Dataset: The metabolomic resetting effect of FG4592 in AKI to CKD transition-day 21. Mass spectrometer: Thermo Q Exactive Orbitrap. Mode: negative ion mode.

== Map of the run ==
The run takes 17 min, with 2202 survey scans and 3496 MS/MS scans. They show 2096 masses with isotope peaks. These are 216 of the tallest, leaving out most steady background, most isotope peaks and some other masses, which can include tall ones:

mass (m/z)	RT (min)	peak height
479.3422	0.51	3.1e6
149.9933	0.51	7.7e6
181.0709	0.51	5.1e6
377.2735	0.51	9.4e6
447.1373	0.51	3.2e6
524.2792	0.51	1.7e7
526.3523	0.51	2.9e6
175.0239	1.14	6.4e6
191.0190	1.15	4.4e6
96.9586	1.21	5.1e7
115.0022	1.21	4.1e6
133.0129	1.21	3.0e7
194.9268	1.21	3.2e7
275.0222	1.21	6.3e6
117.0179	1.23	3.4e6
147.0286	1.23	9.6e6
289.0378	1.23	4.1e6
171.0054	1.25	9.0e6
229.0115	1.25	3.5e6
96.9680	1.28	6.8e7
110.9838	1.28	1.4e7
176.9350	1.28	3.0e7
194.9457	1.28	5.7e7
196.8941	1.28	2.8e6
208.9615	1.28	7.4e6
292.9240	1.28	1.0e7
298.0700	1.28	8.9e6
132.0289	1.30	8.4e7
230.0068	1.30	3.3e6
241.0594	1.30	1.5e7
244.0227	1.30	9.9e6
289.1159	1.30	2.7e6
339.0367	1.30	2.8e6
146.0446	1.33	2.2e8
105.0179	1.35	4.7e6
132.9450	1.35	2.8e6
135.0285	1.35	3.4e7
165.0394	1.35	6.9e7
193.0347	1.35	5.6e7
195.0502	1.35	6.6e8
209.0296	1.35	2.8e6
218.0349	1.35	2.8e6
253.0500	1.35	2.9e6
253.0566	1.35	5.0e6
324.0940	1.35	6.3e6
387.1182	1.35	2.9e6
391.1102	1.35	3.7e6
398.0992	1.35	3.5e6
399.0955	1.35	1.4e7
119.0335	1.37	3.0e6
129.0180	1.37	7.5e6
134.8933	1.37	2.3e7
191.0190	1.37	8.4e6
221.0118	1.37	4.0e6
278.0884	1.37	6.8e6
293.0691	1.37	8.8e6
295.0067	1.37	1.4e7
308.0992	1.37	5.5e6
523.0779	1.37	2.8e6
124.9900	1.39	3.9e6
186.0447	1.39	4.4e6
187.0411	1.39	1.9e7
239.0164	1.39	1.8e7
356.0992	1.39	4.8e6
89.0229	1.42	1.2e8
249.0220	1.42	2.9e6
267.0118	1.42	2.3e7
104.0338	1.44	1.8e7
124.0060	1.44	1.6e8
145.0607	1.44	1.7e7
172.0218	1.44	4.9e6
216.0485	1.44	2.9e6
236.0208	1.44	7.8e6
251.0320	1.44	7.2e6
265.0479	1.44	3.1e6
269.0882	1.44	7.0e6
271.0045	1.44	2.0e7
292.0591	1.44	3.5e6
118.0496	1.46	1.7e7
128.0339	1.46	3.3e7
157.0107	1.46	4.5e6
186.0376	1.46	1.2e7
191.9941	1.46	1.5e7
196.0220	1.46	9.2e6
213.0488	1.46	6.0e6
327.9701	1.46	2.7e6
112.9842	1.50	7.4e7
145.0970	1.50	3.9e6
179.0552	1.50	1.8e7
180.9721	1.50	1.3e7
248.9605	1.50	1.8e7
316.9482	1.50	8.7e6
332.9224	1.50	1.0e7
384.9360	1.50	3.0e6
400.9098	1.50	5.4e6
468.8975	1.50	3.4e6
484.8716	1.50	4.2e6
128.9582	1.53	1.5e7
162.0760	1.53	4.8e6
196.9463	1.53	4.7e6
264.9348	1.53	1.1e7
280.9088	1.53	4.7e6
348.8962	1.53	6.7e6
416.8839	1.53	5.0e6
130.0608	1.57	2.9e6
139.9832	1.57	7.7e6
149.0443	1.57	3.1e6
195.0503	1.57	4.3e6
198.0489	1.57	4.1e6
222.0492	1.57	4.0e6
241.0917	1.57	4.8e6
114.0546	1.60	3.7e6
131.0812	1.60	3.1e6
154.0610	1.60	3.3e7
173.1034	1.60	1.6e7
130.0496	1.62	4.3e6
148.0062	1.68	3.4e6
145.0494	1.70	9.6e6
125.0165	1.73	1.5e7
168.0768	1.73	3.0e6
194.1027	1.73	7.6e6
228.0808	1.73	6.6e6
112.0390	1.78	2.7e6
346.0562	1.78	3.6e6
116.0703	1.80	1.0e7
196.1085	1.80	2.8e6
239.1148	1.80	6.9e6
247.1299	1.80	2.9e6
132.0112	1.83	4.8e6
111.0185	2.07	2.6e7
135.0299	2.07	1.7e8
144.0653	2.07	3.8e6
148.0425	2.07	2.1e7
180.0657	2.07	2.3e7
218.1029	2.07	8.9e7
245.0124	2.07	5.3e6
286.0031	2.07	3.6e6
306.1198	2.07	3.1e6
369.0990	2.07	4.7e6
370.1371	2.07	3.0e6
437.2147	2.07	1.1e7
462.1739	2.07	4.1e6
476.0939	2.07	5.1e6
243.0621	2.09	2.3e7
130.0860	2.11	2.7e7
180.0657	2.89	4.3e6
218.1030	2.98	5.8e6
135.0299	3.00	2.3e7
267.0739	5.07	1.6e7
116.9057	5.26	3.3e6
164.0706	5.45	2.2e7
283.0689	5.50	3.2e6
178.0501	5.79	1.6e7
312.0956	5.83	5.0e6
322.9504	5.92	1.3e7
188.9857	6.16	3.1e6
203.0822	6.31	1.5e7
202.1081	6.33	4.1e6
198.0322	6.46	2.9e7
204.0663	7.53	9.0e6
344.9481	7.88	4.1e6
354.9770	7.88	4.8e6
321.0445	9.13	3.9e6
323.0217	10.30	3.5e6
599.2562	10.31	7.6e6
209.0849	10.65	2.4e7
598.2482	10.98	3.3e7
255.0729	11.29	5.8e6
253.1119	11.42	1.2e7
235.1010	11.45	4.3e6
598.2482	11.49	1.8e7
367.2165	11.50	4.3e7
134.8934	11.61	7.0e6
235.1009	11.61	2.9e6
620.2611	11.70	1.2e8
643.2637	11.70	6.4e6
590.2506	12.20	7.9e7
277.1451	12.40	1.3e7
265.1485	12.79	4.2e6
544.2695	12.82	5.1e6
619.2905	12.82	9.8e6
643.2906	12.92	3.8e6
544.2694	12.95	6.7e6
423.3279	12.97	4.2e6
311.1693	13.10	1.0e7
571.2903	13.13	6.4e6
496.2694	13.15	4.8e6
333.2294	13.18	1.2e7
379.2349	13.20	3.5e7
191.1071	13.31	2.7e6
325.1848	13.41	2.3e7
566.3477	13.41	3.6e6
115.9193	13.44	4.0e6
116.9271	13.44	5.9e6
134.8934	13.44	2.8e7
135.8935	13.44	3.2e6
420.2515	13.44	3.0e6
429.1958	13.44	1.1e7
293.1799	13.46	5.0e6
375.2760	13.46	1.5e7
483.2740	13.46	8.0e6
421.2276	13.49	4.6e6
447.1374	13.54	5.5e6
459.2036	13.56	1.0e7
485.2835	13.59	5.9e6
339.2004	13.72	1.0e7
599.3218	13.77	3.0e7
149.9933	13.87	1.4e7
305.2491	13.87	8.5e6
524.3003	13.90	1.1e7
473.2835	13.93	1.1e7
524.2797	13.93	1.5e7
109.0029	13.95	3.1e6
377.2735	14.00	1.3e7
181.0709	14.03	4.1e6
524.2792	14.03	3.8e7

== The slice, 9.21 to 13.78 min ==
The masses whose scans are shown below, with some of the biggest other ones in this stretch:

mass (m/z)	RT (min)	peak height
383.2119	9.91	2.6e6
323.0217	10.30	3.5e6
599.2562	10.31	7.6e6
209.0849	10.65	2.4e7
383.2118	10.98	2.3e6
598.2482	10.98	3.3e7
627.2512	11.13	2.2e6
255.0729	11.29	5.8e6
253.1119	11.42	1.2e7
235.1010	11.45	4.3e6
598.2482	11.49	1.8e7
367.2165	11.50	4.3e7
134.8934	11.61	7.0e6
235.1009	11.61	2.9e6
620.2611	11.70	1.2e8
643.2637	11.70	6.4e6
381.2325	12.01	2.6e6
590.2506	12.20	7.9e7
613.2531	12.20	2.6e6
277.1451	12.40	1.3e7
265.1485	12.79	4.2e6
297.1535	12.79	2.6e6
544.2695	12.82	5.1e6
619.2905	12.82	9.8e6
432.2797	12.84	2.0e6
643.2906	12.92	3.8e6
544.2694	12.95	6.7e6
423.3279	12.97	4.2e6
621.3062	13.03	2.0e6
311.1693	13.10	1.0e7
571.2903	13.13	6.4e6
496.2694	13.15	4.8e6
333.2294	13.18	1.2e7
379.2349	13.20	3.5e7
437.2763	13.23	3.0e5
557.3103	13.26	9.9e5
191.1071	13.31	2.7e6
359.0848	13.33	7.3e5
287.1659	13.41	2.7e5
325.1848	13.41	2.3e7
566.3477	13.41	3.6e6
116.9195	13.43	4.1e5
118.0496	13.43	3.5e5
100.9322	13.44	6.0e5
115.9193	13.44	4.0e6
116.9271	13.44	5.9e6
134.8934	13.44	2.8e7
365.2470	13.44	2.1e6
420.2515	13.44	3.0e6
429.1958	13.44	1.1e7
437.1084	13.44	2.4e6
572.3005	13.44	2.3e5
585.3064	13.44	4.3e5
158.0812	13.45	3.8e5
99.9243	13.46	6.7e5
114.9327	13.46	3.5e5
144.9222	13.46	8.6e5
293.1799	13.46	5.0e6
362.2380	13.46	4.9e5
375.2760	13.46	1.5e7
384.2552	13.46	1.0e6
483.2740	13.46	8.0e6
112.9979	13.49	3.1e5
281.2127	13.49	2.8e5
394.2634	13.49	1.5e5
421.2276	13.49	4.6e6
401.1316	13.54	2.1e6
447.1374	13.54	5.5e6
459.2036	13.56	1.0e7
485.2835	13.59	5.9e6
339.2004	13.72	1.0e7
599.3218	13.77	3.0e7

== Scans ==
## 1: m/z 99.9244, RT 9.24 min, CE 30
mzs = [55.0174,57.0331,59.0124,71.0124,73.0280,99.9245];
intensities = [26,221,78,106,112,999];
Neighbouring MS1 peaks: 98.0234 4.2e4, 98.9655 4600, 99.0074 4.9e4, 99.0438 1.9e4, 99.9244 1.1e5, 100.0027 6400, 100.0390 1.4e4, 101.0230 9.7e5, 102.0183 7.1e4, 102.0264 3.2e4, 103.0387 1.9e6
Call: No formula scored well. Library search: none.

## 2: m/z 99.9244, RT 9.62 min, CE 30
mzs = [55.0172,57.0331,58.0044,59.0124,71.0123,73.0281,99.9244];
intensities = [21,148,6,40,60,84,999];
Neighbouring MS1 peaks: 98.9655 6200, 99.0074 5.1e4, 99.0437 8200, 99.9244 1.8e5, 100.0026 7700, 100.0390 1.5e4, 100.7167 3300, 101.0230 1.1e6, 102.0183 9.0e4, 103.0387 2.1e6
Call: No formula scored well. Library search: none.

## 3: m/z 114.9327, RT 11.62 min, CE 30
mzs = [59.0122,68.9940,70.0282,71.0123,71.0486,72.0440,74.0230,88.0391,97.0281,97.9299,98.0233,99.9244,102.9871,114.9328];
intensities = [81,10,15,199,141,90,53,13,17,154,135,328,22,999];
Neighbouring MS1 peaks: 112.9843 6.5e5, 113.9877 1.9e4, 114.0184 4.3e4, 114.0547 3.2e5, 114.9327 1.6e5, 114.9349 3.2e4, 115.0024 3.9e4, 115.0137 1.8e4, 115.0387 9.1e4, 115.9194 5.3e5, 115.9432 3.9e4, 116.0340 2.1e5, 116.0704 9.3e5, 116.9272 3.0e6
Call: No formula scored well. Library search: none. The spectrum may be mixed.

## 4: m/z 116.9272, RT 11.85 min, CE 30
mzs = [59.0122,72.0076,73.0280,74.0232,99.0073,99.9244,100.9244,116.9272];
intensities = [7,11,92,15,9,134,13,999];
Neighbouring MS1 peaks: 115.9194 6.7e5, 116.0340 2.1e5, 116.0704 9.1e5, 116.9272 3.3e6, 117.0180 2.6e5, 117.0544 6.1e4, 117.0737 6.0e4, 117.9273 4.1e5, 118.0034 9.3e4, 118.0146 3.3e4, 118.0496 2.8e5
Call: No formula scored well. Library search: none.

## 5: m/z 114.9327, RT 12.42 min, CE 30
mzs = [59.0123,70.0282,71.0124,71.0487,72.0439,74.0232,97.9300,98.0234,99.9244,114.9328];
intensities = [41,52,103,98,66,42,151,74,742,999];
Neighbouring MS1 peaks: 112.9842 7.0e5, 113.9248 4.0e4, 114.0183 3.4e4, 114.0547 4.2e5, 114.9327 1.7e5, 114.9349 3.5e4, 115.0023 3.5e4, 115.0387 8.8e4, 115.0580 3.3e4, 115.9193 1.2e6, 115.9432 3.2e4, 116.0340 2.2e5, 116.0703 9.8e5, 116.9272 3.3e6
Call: No formula scored well. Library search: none. The spectrum may be mixed.

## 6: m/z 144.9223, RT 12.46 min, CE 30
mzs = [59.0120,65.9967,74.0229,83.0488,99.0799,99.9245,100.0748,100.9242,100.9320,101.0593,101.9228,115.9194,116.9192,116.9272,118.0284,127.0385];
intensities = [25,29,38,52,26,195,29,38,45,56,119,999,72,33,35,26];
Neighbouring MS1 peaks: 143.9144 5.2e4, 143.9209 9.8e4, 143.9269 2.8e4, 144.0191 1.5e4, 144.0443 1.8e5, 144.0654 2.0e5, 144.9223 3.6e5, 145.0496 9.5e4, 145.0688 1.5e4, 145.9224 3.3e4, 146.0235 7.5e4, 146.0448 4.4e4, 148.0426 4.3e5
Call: Likely inorganic or metal-containing ion. (p = 0.80)

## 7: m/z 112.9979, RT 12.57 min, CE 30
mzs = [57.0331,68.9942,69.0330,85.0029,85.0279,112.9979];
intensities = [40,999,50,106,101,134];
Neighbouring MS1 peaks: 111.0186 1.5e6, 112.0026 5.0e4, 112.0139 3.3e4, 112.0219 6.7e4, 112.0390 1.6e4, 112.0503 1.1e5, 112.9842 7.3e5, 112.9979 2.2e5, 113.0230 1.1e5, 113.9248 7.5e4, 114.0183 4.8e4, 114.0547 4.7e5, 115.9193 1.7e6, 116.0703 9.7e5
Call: Ion C3HN2O3-, likely [M-H]- of C3H2N2O3; structure open. Some main peaks are unassigned, so the spectrum may be mixed. The spectrum may be mixed.

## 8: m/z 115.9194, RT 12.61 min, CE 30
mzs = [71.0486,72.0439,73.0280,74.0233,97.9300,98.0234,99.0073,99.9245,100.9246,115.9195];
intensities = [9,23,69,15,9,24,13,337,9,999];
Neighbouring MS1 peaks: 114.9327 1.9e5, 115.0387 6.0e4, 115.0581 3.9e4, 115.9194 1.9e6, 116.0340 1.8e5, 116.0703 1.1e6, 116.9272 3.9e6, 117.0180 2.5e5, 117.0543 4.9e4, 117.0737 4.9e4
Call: Likely inorganic or metal-containing ion. (p = 0.80)

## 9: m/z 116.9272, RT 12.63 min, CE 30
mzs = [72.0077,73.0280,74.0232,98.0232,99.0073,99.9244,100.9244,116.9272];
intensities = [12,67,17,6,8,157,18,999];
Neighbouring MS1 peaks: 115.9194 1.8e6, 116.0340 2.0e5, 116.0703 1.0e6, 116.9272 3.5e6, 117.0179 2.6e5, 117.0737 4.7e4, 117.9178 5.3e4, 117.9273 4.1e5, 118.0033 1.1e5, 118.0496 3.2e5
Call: No formula scored well. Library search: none.

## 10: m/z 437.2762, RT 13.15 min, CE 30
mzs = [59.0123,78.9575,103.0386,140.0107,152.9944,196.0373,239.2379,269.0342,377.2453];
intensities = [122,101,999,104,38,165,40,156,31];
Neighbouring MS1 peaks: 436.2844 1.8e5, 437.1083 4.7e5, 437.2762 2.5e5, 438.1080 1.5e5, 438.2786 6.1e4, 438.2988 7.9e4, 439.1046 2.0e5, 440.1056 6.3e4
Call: Fragments with one fitting formula: 103.0386 C4H7O3-, 59.0123 C2H3O2-. Formula candidates: C20H42N2O6P- 0.08. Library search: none. The spectrum may be mixed.

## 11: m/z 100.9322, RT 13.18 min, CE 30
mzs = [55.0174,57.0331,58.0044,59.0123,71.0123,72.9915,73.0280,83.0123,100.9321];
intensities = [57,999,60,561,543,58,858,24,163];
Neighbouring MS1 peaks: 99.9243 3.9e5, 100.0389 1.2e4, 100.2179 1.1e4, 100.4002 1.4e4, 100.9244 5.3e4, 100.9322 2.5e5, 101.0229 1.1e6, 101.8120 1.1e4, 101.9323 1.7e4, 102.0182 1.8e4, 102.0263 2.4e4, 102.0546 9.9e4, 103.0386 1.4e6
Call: No formula scored well. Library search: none. The spectrum may be mixed.

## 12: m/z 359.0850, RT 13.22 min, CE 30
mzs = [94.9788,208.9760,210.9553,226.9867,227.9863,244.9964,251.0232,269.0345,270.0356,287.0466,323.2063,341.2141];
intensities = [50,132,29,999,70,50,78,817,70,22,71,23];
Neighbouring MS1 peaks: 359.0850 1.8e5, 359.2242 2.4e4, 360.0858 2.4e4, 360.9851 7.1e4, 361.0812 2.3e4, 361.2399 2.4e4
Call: Formula candidates: C12H15N4O9- 0.24. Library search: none.

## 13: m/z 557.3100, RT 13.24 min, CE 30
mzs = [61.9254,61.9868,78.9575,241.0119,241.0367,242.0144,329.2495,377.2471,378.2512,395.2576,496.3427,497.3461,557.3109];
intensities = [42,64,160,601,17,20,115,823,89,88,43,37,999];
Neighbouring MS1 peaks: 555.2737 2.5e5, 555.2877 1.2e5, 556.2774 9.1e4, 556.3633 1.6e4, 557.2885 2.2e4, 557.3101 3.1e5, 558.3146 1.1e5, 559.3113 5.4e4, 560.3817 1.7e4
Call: Mass differences fit C6H10O5 to 395.2576, C6H12O6 to 377.2471. No formula scored well. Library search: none.

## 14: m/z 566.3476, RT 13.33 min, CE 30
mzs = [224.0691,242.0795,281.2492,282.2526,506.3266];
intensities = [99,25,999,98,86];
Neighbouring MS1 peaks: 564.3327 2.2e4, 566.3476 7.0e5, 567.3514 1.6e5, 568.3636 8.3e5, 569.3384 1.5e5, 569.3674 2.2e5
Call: Fragments are those of a lysophosphatidylcholine. Mass fits LPC 18:1, C26H52NO7P, as [M+HCOO]-. The chain is known only by its carbons and double bonds.

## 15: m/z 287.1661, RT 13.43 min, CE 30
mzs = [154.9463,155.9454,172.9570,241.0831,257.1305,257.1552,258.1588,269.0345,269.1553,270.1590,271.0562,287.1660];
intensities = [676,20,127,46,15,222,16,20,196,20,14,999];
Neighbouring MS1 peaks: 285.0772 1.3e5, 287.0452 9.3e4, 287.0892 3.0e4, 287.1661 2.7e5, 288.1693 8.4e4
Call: Mass differences fit H2O to 269.1553, CH2O to 257.1552. No formula scored well. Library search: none.

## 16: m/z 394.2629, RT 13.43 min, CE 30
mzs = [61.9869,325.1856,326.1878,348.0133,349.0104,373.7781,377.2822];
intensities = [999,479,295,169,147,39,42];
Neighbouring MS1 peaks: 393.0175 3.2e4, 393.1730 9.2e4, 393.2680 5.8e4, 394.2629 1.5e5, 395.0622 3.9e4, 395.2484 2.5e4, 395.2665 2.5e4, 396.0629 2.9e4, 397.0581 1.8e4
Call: Formula candidates: C22H36NO5- 0.18. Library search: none.

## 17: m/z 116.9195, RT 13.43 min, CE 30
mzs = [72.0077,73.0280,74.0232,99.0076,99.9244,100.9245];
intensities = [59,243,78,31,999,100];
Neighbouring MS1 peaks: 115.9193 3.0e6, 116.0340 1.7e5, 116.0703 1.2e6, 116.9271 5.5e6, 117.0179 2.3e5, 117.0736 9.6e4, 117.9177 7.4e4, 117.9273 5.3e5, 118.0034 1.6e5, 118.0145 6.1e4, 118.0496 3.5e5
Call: No formula scored well. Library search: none. The spectrum may be mixed.

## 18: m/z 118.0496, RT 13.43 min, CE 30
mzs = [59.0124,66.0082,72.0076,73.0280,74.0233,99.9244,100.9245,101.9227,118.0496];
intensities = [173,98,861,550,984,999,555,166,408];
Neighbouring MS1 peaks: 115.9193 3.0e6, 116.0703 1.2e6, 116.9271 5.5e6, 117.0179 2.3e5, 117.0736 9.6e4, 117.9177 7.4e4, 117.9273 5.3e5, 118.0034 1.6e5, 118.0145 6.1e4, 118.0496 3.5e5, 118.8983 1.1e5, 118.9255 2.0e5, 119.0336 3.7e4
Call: The ion is C4H8NO3-. (p = 0.99) The spectrum may be mixed.
Fragment ions:
  59.0124 C2H3O2- (C2H5NO lost)
  72.0076 C2H2NO2- (C2H6O lost)
  73.0280 C3H5O2- (CH3NO lost)
  74.0233 C2H4NO2- (C2H4O lost)
  118.0496 C4H8NO3- (precursor)

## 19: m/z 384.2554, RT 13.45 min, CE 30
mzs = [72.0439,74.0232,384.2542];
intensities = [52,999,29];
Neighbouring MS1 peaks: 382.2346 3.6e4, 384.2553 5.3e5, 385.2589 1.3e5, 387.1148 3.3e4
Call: Probably FA 22:6 amide of glycine, C24H35NO3, as [M-H]-. (p = 0.78).
Fragment ions:
  72.0439 C3H6NO-
  74.0232 C2H4NO2-
  384.2542 C24H34NO3- (precursor)

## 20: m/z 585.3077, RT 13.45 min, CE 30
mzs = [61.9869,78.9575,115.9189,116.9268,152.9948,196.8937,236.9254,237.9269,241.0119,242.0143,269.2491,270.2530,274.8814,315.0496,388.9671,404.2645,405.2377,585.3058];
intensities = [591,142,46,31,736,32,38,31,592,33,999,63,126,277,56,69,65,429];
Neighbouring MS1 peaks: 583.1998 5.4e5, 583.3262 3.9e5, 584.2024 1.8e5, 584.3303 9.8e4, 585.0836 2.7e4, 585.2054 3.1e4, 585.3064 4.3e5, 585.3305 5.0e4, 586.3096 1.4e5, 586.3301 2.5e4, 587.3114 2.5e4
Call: The ion is C26H50O12P-. This scan alone may not settle the call.

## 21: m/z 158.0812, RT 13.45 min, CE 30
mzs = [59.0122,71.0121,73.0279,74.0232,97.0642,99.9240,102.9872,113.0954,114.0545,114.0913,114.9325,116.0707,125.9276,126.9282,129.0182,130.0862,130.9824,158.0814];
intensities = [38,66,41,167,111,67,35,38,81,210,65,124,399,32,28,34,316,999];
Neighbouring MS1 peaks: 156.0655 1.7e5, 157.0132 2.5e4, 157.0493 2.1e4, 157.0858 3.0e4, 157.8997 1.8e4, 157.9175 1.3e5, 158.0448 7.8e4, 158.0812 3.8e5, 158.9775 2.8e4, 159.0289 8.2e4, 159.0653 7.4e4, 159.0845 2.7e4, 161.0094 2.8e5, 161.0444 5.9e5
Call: Best ion formula, uncertain: C7H12NO3-.

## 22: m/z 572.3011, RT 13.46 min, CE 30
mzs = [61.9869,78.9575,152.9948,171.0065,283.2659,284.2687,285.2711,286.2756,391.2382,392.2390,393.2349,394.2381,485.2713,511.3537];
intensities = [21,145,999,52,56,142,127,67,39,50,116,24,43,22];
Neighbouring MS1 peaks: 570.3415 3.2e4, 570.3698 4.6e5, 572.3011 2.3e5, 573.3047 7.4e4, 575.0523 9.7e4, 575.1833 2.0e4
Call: A weak lead: LPS 22:4, C28H48NO9P, [M-H]-. (p = 0.54).
Fragment ions:
  78.9575 O3P-
  152.9948 C3H6O5P-
  392.2390 C22H34NO5- (C6H13O4P lost)

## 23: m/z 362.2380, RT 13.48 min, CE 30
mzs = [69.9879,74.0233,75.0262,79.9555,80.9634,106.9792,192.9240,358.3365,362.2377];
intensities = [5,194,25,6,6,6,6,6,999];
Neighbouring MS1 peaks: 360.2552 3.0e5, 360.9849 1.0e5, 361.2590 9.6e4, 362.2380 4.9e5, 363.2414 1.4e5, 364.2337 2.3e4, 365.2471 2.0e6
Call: Tentatively Tau-C16:0, CCCCCCCCCCCCCCCC(=O)NCCS(=O)(=O)O or a related isomer (C18H37NO4S, [M-H]-). This scan alone may not settle the call. (p = 0.70).
Fragment ions:
  74.0233 C2H4NO2-
  362.2377 C18H36NO4S- (precursor)

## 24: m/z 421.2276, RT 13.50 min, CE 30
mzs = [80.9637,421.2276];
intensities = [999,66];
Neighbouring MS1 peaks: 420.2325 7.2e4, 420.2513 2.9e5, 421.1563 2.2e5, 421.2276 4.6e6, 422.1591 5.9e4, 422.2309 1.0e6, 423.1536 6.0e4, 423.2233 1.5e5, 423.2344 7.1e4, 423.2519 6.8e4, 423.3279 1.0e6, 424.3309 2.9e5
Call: Best ion formula, uncertain: C20H37O7S-. This scan alone may not settle the call. (p = 0.72).
Candidates for C20H38O7S [M-H]-, with the chance of each:
  Docusate, CCCCC(CC)COC(=O)CC(C(=O)OCC(CC)CCCC)S(=O)(=O)O (0.13)
  1,4-dioctoxy-1,4-dioxobutane-2-sulfonic acid, CCCCCCCCOC(=O)CC(C(=O)OCCCCCCCC)S(=O)(=O)O (0.03)
  none of these (0.84)
Fragment ions:
  80.9637 HO3S-

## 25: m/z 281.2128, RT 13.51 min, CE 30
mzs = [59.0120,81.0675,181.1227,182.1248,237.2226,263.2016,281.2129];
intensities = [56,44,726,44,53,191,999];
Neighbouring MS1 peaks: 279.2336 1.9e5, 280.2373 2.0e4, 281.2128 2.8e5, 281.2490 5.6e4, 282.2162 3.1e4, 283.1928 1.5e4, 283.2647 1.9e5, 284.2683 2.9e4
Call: Probably FA 17:2;O, C17H30O3, as [M-H]-. (p = 0.82).
Fragment ions:
  59.0120 C2H3O2-
  181.1227 C11H17O2- (C6H12O lost)
  237.2226 C16H29O- (CO2 lost)
  263.2016 C17H27O2- (H2O lost)

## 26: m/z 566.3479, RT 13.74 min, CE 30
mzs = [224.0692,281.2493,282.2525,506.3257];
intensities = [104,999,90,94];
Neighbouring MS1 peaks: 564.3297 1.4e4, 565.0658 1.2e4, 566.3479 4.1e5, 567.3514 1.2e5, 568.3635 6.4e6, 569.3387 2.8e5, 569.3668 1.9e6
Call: The ion is C27H53NO9P-.

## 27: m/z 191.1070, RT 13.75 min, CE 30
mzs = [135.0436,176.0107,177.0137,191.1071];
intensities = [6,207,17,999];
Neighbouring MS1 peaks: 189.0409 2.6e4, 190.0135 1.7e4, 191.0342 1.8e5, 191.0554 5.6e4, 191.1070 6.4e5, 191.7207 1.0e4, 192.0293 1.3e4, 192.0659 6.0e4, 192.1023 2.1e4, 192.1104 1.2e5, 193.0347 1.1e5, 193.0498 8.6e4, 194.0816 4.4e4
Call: Best ion formula, uncertain: C12H15O2-.

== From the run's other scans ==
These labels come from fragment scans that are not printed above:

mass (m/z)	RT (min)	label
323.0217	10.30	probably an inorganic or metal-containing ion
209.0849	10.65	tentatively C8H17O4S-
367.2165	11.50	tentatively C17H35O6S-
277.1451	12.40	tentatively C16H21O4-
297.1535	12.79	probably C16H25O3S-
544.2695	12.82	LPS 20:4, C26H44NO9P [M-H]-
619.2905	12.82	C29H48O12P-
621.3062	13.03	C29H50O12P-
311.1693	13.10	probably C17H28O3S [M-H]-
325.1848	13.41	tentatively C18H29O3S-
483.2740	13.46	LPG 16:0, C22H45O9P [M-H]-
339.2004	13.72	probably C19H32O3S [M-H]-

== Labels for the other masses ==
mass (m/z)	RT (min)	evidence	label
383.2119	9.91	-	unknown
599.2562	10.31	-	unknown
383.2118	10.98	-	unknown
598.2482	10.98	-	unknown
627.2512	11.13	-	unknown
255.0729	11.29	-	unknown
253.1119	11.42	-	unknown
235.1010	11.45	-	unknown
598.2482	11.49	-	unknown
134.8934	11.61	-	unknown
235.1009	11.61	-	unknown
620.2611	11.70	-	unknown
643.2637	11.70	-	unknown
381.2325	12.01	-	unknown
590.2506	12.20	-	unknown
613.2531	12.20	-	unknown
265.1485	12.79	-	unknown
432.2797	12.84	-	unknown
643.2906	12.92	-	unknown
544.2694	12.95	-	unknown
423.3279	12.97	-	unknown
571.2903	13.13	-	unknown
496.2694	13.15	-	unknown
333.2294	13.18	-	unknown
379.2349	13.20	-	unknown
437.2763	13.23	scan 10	unknown
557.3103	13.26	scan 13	unknown
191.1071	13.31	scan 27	tentatively C12H15O2-
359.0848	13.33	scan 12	unknown
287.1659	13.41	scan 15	unknown
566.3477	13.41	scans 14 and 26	LPC 18:1, C26H52NO7P [M+HCOO]-
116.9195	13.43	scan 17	unknown
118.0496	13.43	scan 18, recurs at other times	C4H8NO3- (the spectrum may be mixed) (perhaps background, or a peak's tail)
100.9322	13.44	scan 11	unknown
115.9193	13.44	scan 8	probably an inorganic or metal-containing ion
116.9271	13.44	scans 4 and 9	unknown
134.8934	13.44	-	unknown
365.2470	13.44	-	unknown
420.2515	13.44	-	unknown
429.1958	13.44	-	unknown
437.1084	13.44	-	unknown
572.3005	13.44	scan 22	tentatively LPS 22:4, C28H48NO9P [M-H]-
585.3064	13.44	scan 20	probably C26H50O12P-
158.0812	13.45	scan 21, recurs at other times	tentatively C7H12NO3- (perhaps background, or a peak's tail)
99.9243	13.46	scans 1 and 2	unknown
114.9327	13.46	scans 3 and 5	unknown
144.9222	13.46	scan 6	probably an inorganic or metal-containing ion
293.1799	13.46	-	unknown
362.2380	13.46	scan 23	tentatively Tau-C16:0 or an isomer, C18H37NO4S [M-H]-
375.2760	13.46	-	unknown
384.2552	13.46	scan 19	likely FA 22:6 amide of glycine, C24H35NO3 [M-H]-
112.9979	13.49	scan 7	probably C3H2N2O3 [M-H]- (the spectrum may be mixed)
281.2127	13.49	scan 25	likely FA 17:2;O, C17H30O3 [M-H]-
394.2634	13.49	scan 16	unknown
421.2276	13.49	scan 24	tentatively C20H37O7S-
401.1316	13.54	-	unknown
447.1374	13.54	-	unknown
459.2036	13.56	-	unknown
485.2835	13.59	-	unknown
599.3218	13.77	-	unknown